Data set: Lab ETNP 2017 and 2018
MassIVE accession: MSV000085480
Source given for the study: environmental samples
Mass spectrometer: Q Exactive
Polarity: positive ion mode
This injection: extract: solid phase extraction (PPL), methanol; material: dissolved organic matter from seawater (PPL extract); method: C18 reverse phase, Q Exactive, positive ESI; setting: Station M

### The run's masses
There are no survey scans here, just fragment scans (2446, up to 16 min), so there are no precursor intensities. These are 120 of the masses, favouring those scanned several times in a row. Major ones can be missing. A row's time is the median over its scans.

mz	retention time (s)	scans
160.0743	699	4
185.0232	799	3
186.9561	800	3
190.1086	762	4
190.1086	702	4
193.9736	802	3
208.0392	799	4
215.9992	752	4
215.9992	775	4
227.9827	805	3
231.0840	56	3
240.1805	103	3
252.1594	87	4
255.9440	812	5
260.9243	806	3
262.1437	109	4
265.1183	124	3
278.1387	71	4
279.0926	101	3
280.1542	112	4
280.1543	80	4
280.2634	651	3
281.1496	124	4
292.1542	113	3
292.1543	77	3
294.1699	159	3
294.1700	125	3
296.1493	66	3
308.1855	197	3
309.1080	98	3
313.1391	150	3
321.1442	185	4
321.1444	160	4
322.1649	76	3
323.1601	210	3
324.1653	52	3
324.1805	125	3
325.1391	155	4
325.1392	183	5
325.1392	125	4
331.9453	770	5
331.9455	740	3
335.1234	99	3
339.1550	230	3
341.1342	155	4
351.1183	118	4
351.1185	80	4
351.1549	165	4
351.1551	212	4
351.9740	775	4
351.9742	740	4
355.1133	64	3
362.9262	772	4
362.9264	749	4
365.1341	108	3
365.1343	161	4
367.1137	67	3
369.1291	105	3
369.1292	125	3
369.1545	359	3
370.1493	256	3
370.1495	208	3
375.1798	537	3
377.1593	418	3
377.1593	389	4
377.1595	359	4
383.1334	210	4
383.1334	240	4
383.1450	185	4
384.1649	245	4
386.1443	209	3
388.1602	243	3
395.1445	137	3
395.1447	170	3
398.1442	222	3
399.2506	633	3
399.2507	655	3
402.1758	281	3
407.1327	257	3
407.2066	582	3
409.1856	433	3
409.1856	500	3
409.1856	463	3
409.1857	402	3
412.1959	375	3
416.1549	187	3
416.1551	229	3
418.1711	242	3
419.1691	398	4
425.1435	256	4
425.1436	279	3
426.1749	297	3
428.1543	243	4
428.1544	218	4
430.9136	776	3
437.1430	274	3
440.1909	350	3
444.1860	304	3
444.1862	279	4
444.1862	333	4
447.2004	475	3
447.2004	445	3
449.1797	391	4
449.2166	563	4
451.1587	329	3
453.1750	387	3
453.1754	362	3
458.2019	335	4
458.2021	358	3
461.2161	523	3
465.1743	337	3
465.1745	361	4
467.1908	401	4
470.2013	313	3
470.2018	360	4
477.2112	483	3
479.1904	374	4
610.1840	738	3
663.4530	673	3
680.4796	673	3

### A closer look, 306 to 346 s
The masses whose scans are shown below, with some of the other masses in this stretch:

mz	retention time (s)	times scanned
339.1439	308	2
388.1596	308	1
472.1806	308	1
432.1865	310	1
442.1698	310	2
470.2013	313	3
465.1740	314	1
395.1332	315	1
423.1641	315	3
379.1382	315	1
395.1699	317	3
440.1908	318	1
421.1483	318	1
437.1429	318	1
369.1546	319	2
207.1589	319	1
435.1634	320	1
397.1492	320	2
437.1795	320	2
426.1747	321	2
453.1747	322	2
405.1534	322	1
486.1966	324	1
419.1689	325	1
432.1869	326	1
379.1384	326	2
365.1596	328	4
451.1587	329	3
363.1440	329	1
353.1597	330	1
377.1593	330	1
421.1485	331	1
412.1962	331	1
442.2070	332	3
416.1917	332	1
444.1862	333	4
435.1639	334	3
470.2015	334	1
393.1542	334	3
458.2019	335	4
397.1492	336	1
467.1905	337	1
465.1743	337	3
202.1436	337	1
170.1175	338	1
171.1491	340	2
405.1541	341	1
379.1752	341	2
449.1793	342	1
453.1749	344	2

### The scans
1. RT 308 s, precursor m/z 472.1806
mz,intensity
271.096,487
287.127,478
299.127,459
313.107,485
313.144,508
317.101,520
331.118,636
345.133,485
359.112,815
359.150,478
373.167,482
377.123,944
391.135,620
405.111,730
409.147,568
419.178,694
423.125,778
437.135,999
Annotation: Composition C21H30NO11+; not identified further.

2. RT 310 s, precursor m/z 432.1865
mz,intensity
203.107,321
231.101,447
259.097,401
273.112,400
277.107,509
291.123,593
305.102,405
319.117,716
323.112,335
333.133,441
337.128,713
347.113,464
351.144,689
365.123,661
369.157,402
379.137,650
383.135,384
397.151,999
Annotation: C19H30NO10+; most likely C19H26O10 as [M+NH4]+. No structure assigned.
Annotated peaks: m/z 203.107 C13H15O2+; m/z 231.101 C14H15O3+; m/z 273.112 C16H17O4+; m/z 291.123 C16H19O5+; m/z 305.102 C16H17O6+; m/z 319.117 C17H19O6+; m/z 323.112 C16H19O7+; m/z 333.133 C18H21O6+; m/z 337.128 C17H21O7+; m/z 347.113 C18H19O7+; m/z 351.144 C18H23O7+; m/z 365.123 C18H21O8+; m/z 383.135 C18H23O9+

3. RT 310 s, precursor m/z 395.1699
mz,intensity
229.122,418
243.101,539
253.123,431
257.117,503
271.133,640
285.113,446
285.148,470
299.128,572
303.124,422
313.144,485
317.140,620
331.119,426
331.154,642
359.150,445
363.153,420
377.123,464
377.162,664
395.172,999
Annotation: C20H27O8+; most likely C20H26O8 as [M+H]+. No structure assigned.
Annotated peaks: m/z 229.122 C15H17O2+ (loss of C5H10O6); m/z 243.101 C15H15O3+ (loss of C5H12O5); m/z 253.123 C17H17O2+; m/z 257.117 C16H17O3+ (loss of C4H10O5); m/z 271.133 C17H19O3+ (loss of C3H8O5); m/z 285.113 C17H17O4+; m/z 285.148 C18H21O3+ (loss of C2H6O5); m/z 299.128 C18H19O4+; m/z 313.144 C19H21O4+; m/z 331.154 C19H23O5+ (loss of CH2O2 + H2O); m/z 395.172 C20H27O8+ (precursor)

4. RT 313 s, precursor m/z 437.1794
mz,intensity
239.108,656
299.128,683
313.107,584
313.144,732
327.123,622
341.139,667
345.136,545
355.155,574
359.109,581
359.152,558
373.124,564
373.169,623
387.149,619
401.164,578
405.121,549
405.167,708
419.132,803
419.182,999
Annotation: C22H29O9+; most likely C22H28O9 as [M+H]+. No structure assigned. A better scan would help confirm this.
Annotated peaks: m/z 239.108 C16H15O2+ (loss of C6H14O7); m/z 299.128 C18H19O4+ (loss of C4H10O5); m/z 313.144 C19H21O4+ (loss of C3H8O5); m/z 327.123 C19H19O5+; m/z 341.139 C20H21O5+

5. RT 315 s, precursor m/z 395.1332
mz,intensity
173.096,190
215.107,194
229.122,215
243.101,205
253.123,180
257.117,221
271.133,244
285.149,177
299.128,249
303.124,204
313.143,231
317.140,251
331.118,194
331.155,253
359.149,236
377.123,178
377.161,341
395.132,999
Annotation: C19H23O9+; most likely C19H22O9 as [M+H]+. No structure assigned. A better scan would help confirm this.
Annotated peaks: m/z 173.096 C12H13O+; m/z 215.107 C14H15O2+ (loss of C5H8O7); m/z 229.122 C15H17O2+ (loss of C4H6O7); m/z 243.101 C15H15O3+ (loss of C4H8O6); m/z 253.123 C17H17O2+ (loss of C2H6O7); m/z 257.117 C16H17O3+ (loss of C3H6O6); m/z 271.133 C17H19O3+ (loss of C2H4O6); m/z 299.128 C18H19O4+ (loss of CH4O5); m/z 303.124 C17H19O5+ (loss of C2H4O4); m/z 331.118 C18H19O6+ (loss of CH2O2 + H2O); m/z 377.123 C19H21O8+ (loss of H2O); m/z 395.132 C19H23O9+ (precursor)

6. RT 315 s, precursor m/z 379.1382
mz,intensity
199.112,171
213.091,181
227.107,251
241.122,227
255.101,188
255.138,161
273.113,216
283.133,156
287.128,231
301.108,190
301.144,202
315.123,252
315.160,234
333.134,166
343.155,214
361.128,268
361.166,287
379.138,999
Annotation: Ion formula probably C19H23O8+.
Annotated peaks: m/z 199.112 C14H15O+ (loss of C5H8O7); m/z 213.091 C14H13O2+ (loss of C5H10O6); m/z 227.107 C15H15O2+ (loss of C4H8O6); m/z 241.122 C16H17O2+ (loss of C3H6O6); m/z 255.101 C16H15O3+ (loss of C3H8O5); m/z 255.138 C17H19O2+ (loss of C2H4O6); m/z 273.113 C16H17O4+ (loss of C3H6O4); m/z 283.133 C18H19O3+ (loss of CH4O5); m/z 287.128 C17H19O4+ (loss of C2H4O4); m/z 301.108 C17H17O5+ (loss of C2H6O3); m/z 301.144 C18H21O4+ (loss of CH2O4); m/z 315.123 C18H19O5+ (loss of CH2O2 + H2O); m/z 333.134 C18H21O6+ (loss of CH2O2); m/z 361.128 C19H21O7+ (loss of H2O); m/z 379.138 C19H23O8+ (precursor)

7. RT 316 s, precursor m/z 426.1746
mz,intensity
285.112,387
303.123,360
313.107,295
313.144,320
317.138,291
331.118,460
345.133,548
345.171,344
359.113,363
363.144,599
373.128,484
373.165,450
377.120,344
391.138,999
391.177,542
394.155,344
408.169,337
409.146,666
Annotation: Ion formula probably C20H28NO9+. This ion alone may not settle the call.
Annotated peaks: m/z 285.112 C17H17O4+; m/z 303.123 C17H19O5+ (loss of C3H9NO4); m/z 313.107 C18H17O5+; m/z 313.144 C19H21O4+; m/z 317.138 C18H21O5+ (loss of C2H7NO4); m/z 331.118 C18H19O6+; m/z 345.133 C19H21O6+; m/z 359.113 C19H19O7+; m/z 363.144 C19H23O7+ (loss of CH5NO2); m/z 373.128 C20H21O7+ (loss of 2 H2O + NH3); m/z 391.138 C20H23O8+ (loss of H2O + NH3)

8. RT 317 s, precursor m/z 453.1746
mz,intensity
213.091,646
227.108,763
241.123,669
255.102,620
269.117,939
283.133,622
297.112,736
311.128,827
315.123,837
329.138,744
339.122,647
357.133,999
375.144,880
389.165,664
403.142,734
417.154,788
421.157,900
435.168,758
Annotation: C22H29O10+; most likely C22H28O10 as [M+H]+. No structure assigned. A better scan would help confirm this.
Annotated peaks: m/z 213.091 C14H13O2+; m/z 227.108 C15H15O2+; m/z 241.123 C16H17O2+; m/z 255.102 C16H15O3+ (loss of C6H14O7); m/z 269.117 C17H17O3+ (loss of C5H12O7); m/z 283.133 C18H19O3+ (loss of C4H10O7); m/z 311.128 C19H19O4+; m/z 315.123 C18H19O5+ (loss of C4H10O5); m/z 329.138 C19H21O5+ (loss of C3H8O5); m/z 339.122 C20H19O5+; m/z 357.133 C20H21O6+; m/z 375.144 C20H23O7+ (loss of C2H6O3); m/z 417.154 C22H25O8+ (loss of 2 H2O)

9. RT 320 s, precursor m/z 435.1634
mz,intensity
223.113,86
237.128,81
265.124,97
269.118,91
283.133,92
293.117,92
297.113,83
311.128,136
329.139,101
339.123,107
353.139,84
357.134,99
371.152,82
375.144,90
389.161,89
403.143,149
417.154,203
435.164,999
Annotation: Ion formula probably C22H27O9+. A better scan would help confirm this.
Annotated peaks: m/z 237.128 C17H17O+ (loss of C5H10O8); m/z 269.118 C17H17O3+ (loss of C5H10O6); m/z 283.133 C18H19O3+ (loss of C4H8O6); m/z 293.117 C19H17O3+; m/z 297.113 C18H17O4+ (loss of C4H10O5); m/z 311.128 C19H19O4+ (loss of C3H8O5); m/z 329.139 C19H21O5+ (loss of C3H6O4); m/z 339.123 C20H19O5+; m/z 353.139 C21H21O5+; m/z 357.134 C20H21O6+ (loss of C2H6O3); m/z 375.144 C20H23O7+ (loss of C2H4O2); m/z 417.154 C22H25O8+ (loss of H2O); m/z 435.164 C22H27O9+ (precursor)

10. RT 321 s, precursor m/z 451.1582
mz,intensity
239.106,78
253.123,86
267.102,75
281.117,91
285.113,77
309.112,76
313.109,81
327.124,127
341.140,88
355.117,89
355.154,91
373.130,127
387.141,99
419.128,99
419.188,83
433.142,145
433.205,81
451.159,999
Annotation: Reads as metal adduct ion.

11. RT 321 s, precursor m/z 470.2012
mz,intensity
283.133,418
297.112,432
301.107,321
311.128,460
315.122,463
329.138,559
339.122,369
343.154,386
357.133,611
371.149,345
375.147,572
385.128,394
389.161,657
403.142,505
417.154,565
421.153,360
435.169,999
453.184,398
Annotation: Composition C22H32NO10+; not identified further.
Annotated peaks: m/z 311.128 C19H19O4+; m/z 329.138 C19H21O5+; m/z 339.122 C20H19O5+; m/z 343.154 C20H23O5+; m/z 357.133 C20H21O6+; m/z 371.149 C21H23O6+; m/z 385.128 C21H21O7+; m/z 417.154 C22H25O8+ (loss of 2 H2O + NH3)

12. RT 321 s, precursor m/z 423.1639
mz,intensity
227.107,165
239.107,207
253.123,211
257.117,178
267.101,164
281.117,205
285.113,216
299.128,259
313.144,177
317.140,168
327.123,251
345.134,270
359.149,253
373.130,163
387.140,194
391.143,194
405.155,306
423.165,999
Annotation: C21H27O9+; most likely C21H26O9 as [M+H]+. No structure assigned.
Annotated peaks: m/z 227.107 C15H15O2+ (loss of C6H12O7); m/z 239.107 C16H15O2+ (loss of C5H12O7); m/z 253.123 C17H17O2+ (loss of C4H10O7); m/z 257.117 C16H17O3+ (loss of C5H10O6); m/z 281.117 C18H17O3+; m/z 285.113 C17H17O4+ (loss of C4H10O5); m/z 299.128 C18H19O4+ (loss of C3H8O5); m/z 313.144 C19H21O4+ (loss of C2H6O5); m/z 327.123 C19H19O5+; m/z 345.134 C19H21O6+ (loss of C2H6O3); m/z 359.149 C20H23O6+ (loss of CH2O2 + H2O); m/z 405.155 C21H25O8+ (loss of H2O); m/z 423.165 C21H27O9+ (precursor)

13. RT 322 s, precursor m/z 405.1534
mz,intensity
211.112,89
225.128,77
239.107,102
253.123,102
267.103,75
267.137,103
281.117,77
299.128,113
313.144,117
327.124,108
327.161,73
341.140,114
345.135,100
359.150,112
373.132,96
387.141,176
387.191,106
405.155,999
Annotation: Ion formula probably C21H25O8+. This ion alone may not settle the call.
Annotated peaks: m/z 211.112 C15H15O+ (loss of C6H10O7); m/z 225.128 C16H17O+ (loss of C5H8O7); m/z 239.107 C16H15O2+ (loss of C5H10O6); m/z 253.123 C17H17O2+ (loss of C4H8O6); m/z 267.103 C17H15O3+ (loss of C4H10O5); m/z 281.117 C18H17O3+ (loss of C3H8O5); m/z 299.128 C18H19O4+ (loss of C3H6O4); m/z 313.144 C19H21O4+ (loss of C2H4O4); m/z 327.124 C19H19O5+ (loss of C2H6O3); m/z 405.155 C21H25O8+ (precursor)

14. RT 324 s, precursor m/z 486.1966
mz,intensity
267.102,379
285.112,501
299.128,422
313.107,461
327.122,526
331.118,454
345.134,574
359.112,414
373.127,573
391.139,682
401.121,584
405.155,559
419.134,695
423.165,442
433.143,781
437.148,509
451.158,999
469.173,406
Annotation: Composition C22H32NO11+; not identified further.
Annotated peaks: m/z 267.102 C17H15O3+; m/z 327.122 C19H19O5+; m/z 345.134 C19H21O6+; m/z 359.112 C19H19O7+; m/z 391.139 C20H23O8+; m/z 405.155 C21H25O8+; m/z 419.134 C21H23O9+; m/z 423.165 C21H27O9+ (loss of CH5NO2)

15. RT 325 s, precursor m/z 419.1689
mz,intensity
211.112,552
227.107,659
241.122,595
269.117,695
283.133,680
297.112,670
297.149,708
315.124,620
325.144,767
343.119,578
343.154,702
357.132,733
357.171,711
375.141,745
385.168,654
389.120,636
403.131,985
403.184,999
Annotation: Likely calcium adduct ion: CaC16H31N2O8+.

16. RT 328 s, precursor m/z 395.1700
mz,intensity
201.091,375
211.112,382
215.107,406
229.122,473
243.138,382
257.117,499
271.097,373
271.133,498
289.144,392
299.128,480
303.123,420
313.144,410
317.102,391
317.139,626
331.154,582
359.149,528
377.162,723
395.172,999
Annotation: C20H27O8+; most likely C20H26O8 as [M+H]+. No structure assigned.
Annotated peaks: m/z 201.091 C13H13O2+ (loss of C7H14O6); m/z 211.112 C15H15O+ (loss of C5H12O7); m/z 215.107 C14H15O2+ (loss of C6H12O6); m/z 229.122 C15H17O2+ (loss of C5H10O6); m/z 243.138 C16H19O2+ (loss of C4H8O6); m/z 257.117 C16H17O3+ (loss of C4H10O5); m/z 271.133 C17H19O3+ (loss of C3H8O5); m/z 289.144 C17H21O4+ (loss of C3H6O4); m/z 299.128 C18H19O4+; m/z 303.123 C17H19O5+ (loss of C3H8O3); m/z 313.144 C19H21O4+; m/z 317.102 C17H17O6+; m/z 317.139 C18H21O5+ (loss of C2H6O3); m/z 331.154 C19H23O5+ (loss of CH2O2 + H2O); m/z 359.149 C20H23O6+ (loss of 2 H2O); m/z 395.172 C20H27O8+ (precursor)

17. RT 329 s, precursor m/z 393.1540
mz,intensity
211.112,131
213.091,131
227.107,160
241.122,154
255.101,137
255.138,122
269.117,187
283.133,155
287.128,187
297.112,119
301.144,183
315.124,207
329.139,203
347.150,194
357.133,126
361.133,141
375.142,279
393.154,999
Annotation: C20H25O8+; most likely C20H24O8 as [M+H]+. No structure assigned.
Annotated peaks: m/z 211.112 C15H15O+ (loss of C5H10O7); m/z 213.091 C14H13O2+ (loss of C6H12O6); m/z 227.107 C15H15O2+ (loss of C5H10O6); m/z 241.122 C16H17O2+ (loss of C4H8O6); m/z 255.101 C16H15O3+ (loss of C4H10O5); m/z 255.138 C17H19O2+ (loss of C3H6O6); m/z 269.117 C17H17O3+ (loss of C3H8O5); m/z 283.133 C18H19O3+ (loss of C2H6O5); m/z 287.128 C17H19O4+ (loss of C3H6O4); m/z 297.112 C18H17O4+; m/z 301.144 C18H21O4+ (loss of C2H4O4); m/z 315.124 C18H19O5+ (loss of C2H6O3); m/z 329.139 C19H21O5+ (loss of CH2O2 + H2O); m/z 347.150 C19H23O6+ (loss of CH2O2); m/z 357.133 C20H21O6+ (loss of 2 H2O); m/z 393.154 C20H25O8+ (precursor)

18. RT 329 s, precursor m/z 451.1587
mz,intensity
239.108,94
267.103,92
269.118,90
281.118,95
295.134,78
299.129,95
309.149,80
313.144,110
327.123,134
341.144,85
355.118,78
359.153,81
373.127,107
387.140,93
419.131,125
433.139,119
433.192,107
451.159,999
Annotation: Ion formula probably C22H27O10+. A better scan would help confirm this.
Annotated peaks: m/z 267.103 C17H15O3+ (loss of C5H12O7); m/z 269.118 C17H17O3+ (loss of C5H10O7); m/z 281.118 C18H17O3+ (loss of C4H10O7); m/z 299.129 C18H19O4+ (loss of C4H8O6); m/z 309.149 C20H21O3+ (loss of C2H6O7); m/z 313.144 C19H21O4+ (loss of C3H6O6); m/z 327.123 C19H19O5+ (loss of C3H8O5); m/z 355.118 C20H19O6+; m/z 373.127 C20H21O7+ (loss of C2H6O3); m/z 451.159 C22H27O10+ (precursor)

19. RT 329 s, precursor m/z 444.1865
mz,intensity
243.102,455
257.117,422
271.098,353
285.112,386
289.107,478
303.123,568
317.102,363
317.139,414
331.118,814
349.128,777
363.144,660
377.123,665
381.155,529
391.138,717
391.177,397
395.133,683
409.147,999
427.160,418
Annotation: C20H30NO10+; most likely C20H26O10 as [M+NH4]+. No structure assigned.
Annotated peaks: m/z 243.102 C15H15O3+; m/z 285.112 C17H17O4+; m/z 303.123 C17H19O5+; m/z 317.102 C17H17O6+; m/z 317.139 C18H21O5+; m/z 331.118 C18H19O6+; m/z 349.128 C18H21O7+; m/z 363.144 C19H23O7+; m/z 377.123 C19H21O8+; m/z 381.155 C19H25O8+ (loss of CH5NO2); m/z 391.138 C20H23O8+ (loss of 2 H2O + NH3); m/z 395.133 C19H23O9+; m/z 427.160 C20H27O10+ (loss of NH3)

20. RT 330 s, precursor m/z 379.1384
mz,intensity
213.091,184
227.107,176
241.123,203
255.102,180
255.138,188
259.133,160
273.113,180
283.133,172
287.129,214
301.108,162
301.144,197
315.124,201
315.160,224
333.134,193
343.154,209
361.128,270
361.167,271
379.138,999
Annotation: Ion formula probably C19H23O8+.
Annotated peaks: m/z 213.091 C14H13O2+ (loss of C5H10O6); m/z 227.107 C15H15O2+ (loss of C4H8O6); m/z 241.123 C16H17O2+ (loss of C3H6O6); m/z 255.102 C16H15O3+ (loss of C3H8O5); m/z 255.138 C17H19O2+ (loss of C2H4O6); m/z 259.133 C16H19O3+ (loss of C3H4O5); m/z 273.113 C16H17O4+ (loss of C3H6O4); m/z 283.133 C18H19O3+ (loss of CH4O5); m/z 287.129 C17H19O4+ (loss of C2H4O4); m/z 301.108 C17H17O5+ (loss of C2H6O3); m/z 301.144 C18H21O4+ (loss of CH2O4); m/z 333.134 C18H21O6+ (loss of CH2O2); m/z 361.128 C19H21O7+ (loss of H2O); m/z 379.138 C19H23O8+ (precursor)

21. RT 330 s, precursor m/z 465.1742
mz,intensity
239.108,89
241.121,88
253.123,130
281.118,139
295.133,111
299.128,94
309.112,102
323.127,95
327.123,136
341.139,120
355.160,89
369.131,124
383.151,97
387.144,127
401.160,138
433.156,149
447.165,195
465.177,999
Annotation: Ion formula probably C23H29O10+. A better scan would help confirm this.
Annotated peaks: m/z 241.121 C16H17O2+; m/z 253.123 C17H17O2+; m/z 281.118 C18H17O3+ (loss of C5H12O7); m/z 295.133 C19H19O3+ (loss of C4H10O7); m/z 299.128 C18H19O4+ (loss of C5H10O6); m/z 323.127 C20H19O4+; m/z 327.123 C19H19O5+ (loss of C4H10O5); m/z 341.139 C20H21O5+ (loss of C3H8O5); m/z 387.144 C21H23O7+ (loss of C2H6O3); m/z 401.160 C22H25O7+ (loss of CH2O2 + H2O); m/z 447.165 C23H27O9+ (loss of H2O); m/z 465.177 C23H29O10+ (precursor)

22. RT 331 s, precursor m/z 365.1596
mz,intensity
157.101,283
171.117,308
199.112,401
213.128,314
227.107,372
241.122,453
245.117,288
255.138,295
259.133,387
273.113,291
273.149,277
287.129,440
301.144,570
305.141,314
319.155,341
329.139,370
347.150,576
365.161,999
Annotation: C19H25O7+; most likely C19H24O7 as [M+H]+. No structure assigned.
Annotated peaks: m/z 157.101 C12H13+; m/z 171.117 C13H15+ (loss of C6H10O7); m/z 199.112 C14H15O+ (loss of C5H10O6); m/z 213.128 C15H17O+ (loss of C4H8O6); m/z 227.107 C15H15O2+ (loss of C4H10O5); m/z 241.122 C16H17O2+ (loss of C3H8O5); m/z 245.117 C15H17O3+ (loss of C4H8O4); m/z 255.138 C17H19O2+ (loss of C2H6O5); m/z 259.133 C16H19O3+ (loss of C3H6O4); m/z 273.149 C17H21O3+ (loss of C2H4O4); m/z 287.129 C17H19O4+ (loss of C2H6O3); m/z 301.144 C18H21O4+ (loss of CH2O2 + H2O); m/z 319.155 C18H23O5+ (loss of CH2O2); m/z 329.139 C19H21O5+ (loss of 2 H2O); m/z 365.161 C19H25O7+ (precursor)

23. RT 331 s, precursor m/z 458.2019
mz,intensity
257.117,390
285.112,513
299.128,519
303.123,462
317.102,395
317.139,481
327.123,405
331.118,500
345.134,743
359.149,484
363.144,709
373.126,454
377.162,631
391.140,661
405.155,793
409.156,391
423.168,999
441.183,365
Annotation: Composition C21H32NO10+; not identified further.
Annotated peaks: m/z 299.128 C18H19O4+; m/z 317.139 C18H21O5+; m/z 327.123 C19H19O5+; m/z 331.118 C18H19O6+; m/z 345.134 C19H21O6+; m/z 359.149 C20H23O6+; m/z 363.144 C19H23O7+; m/z 405.155 C21H25O8+ (loss of 2 H2O + NH3)

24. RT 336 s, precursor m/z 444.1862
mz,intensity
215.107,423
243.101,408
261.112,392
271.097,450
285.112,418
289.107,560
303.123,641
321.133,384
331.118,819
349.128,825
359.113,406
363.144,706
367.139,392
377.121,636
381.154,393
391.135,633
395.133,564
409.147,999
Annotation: Composition C20H30NO10+; not identified further.
Annotated peaks: m/z 215.107 C14H15O2+; m/z 243.101 C15H15O3+; m/z 261.112 C15H17O4+ (loss of C5H13NO6); m/z 285.112 C17H17O4+; m/z 303.123 C17H19O5+; m/z 321.133 C17H21O6+ (loss of C3H9NO4); m/z 331.118 C18H19O6+; m/z 349.128 C18H21O7+; m/z 359.113 C19H19O7+; m/z 363.144 C19H23O7+; m/z 367.139 C18H23O8+ (loss of C2H7NO2); m/z 381.154 C19H25O8+ (loss of CH5NO2)

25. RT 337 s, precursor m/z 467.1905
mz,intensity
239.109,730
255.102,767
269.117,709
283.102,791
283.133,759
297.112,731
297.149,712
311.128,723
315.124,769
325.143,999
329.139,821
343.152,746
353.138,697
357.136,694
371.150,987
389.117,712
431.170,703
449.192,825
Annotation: Ion formula probably C23H31O10+.
Annotated peaks: m/z 255.102 C16H15O3+; m/z 269.117 C17H17O3+ (loss of C6H14O7); m/z 283.102 C10H19O9+ (loss of C13H12O); m/z 283.133 C18H19O3+ (loss of C5H12O7); m/z 297.149 C19H21O3+ (loss of C4H10O7); m/z 315.124 C18H19O5+ (loss of C5H12O5); m/z 325.143 C20H21O4+; m/z 329.139 C19H21O5+ (loss of C4H10O5); m/z 353.138 C21H21O5+; m/z 431.170 C23H27O8+ (loss of 2 H2O)

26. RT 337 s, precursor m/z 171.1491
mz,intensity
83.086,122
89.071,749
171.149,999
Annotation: C9H19N2O+; most likely C9H18N2O as [M+H]+. No structure assigned.
Candidates for C9H18N2O [M+H]+, with the chance of each: 0.08 2-amino-N-cyclohexylpropanamide, CC(N)C(=O)NC1CCCCC1; 0.04 2-(methylamino)-N-(1-methylcyclopentyl)acetamide, CNCC(=O)NC1(C)CCCC1; 0.04 1-Cyclohexyl-3-ethylurea, CCNC(=O)NC1CCCCC1; 0.84 not listed
Annotated peaks: m/z 83.086 C6H11+ (loss of C3H8N2O); m/z 89.071 C3H9N2O+ (loss of C6H10); m/z 171.149 C9H19N2O+ (precursor)

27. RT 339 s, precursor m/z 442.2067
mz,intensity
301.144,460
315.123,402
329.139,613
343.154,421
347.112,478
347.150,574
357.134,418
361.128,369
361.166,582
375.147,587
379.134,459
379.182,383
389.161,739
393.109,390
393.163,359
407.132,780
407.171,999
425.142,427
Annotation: C21H32NO9+; most likely C21H28O9 as [M+NH4]+. No structure assigned.

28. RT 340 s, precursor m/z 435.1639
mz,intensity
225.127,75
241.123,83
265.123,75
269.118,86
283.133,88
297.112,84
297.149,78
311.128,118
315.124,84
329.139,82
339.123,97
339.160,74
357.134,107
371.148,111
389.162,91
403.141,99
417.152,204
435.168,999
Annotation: Reads as metal adduct ion.

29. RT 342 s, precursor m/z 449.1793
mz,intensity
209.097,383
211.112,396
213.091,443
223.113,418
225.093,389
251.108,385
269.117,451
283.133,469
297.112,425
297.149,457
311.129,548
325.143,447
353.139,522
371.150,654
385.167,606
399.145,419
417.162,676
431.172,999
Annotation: Composition C23H29O9+; not identified further. A better scan would help confirm this.
Annotated peaks: m/z 209.097 C15H13O+; m/z 211.112 C15H15O+; m/z 213.091 C14H13O2+; m/z 223.113 C16H15O+; m/z 269.117 C17H17O3+ (loss of C6H12O6); m/z 283.133 C18H19O3+ (loss of C5H10O6); m/z 297.112 C18H17O4+ (loss of C5H12O5); m/z 297.149 C19H21O3+ (loss of C4H8O6); m/z 311.129 C19H19O4+ (loss of C4H10O5); m/z 325.143 C20H21O4+ (loss of C3H8O5); m/z 353.139 C21H21O5+

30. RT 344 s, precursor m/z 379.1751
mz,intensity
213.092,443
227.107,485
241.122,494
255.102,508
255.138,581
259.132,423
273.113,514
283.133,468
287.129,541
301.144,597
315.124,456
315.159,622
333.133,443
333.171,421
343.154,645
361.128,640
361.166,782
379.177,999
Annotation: C20H27O7+; most likely C20H26O7 as [M+H]+. No structure assigned.
Annotated peaks: m/z 213.092 C14H13O2+ (loss of C6H14O5); m/z 227.107 C15H15O2+ (loss of C5H12O5); m/z 241.122 C16H17O2+ (loss of C4H10O5); m/z 255.138 C17H19O2+ (loss of C3H8O5); m/z 259.132 C16H19O3+ (loss of C4H8O4); m/z 273.113 C16H17O4+ (loss of C4H10O3); m/z 283.133 C18H19O3+; m/z 287.129 C17H19O4+ (loss of C3H8O3); m/z 301.144 C18H21O4+ (loss of C2H6O3); m/z 315.124 C18H19O5+; m/z 315.159 C19H23O4+ (loss of CH2O2 + H2O); m/z 333.133 C18H21O6+ (loss of C2H6O); m/z 333.171 C19H25O5+ (loss of CH2O2); m/z 343.154 C20H23O5+ (loss of 2 H2O); m/z 379.177 C20H27O7+ (precursor)

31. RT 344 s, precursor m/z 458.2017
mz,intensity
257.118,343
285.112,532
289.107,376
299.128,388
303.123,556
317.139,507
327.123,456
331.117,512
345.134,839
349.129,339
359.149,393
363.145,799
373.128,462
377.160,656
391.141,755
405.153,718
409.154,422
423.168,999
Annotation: Composition C21H32NO10+; not identified further.
Annotated peaks: m/z 299.128 C18H19O4+; m/z 317.139 C18H21O5+; m/z 327.123 C19H19O5+; m/z 331.117 C18H19O6+; m/z 345.134 C19H21O6+; m/z 349.129 C18H21O7+; m/z 359.149 C20H23O6+; m/z 363.145 C19H23O7+; m/z 373.128 C20H21O7+; m/z 377.160 C20H25O7+

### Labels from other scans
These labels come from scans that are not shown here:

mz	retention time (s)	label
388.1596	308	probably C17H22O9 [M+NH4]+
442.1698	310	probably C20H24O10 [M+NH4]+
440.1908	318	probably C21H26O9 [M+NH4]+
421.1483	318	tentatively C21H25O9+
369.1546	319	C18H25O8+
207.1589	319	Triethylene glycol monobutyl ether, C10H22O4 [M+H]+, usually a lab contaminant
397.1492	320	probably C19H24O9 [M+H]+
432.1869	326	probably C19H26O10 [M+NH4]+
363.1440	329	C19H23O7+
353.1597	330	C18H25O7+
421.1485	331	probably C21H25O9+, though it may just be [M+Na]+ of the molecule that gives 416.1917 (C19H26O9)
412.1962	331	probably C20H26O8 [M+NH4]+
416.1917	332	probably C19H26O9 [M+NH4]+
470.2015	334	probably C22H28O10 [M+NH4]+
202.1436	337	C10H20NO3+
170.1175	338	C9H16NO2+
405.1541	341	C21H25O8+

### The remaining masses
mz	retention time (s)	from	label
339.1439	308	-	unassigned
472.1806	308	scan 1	probably C21H30NO11+
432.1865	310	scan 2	probably C19H26O10 [M+NH4]+
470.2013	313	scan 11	C22H32NO10+
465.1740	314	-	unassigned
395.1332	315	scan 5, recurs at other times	probably C19H22O9 [M+H]+ (perhaps background, or a peak's tail)
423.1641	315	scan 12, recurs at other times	probably C21H26O9 [M+H]+ (perhaps background, or a peak's tail)
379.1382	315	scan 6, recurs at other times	tentatively C19H23O8+ (perhaps background, or a peak's tail)
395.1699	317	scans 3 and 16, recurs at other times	probably C20H26O8 [M+H]+ (perhaps background, or a peak's tail)
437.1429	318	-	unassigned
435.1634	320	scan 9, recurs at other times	tentatively C22H27O9+ (perhaps background, or a peak's tail)
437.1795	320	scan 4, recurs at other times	probably C22H28O9 [M+H]+ (perhaps background, or a peak's tail)
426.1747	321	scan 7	tentatively C20H28NO9+
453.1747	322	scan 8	probably C22H28O10 [M+H]+
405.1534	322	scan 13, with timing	probably [M+H-H2O]+ of the molecule that gives 440.1908 (C21H26O9)
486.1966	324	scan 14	C22H32NO11+
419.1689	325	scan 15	probably a calcium adduct ion
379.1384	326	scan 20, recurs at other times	tentatively C19H23O8+ (perhaps background, or a peak's tail)
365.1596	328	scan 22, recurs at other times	probably C19H24O7 [M+H]+ (perhaps background, or a peak's tail)
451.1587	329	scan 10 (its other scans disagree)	probably a metal adduct ion
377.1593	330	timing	probably [M+H-H2O]+ of the molecule that gives 412.1962 (C20H26O8)
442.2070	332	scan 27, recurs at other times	probably C21H28O9 [M+NH4]+ (perhaps background, or a peak's tail)
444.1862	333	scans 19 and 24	probably C20H26O10 [M+NH4]+
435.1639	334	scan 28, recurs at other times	probably a metal adduct ion (perhaps background, or a peak's tail)
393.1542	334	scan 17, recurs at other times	probably C20H24O8 [M+H]+ (perhaps background, or a peak's tail)
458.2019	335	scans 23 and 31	C21H32NO10+
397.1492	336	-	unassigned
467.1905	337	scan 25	tentatively C23H31O10+
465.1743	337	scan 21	tentatively C23H29O10+
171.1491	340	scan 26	probably C9H18N2O [M+H]+
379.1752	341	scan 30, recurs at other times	probably C20H26O7 [M+H]+ (perhaps background, or a peak's tail)
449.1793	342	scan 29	probably C23H29O9+
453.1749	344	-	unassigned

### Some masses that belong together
- At 318 s, 2 masses probably come from one molecule, C21H26O9: 440.1908 [M+NH4]+ and 405.1534 [M+H-H2O]+.
- At 331 s, 2 masses probably come from one molecule, C20H26O8: 412.1962 [M+NH4]+ and 377.1593 [M+H-H2O]+.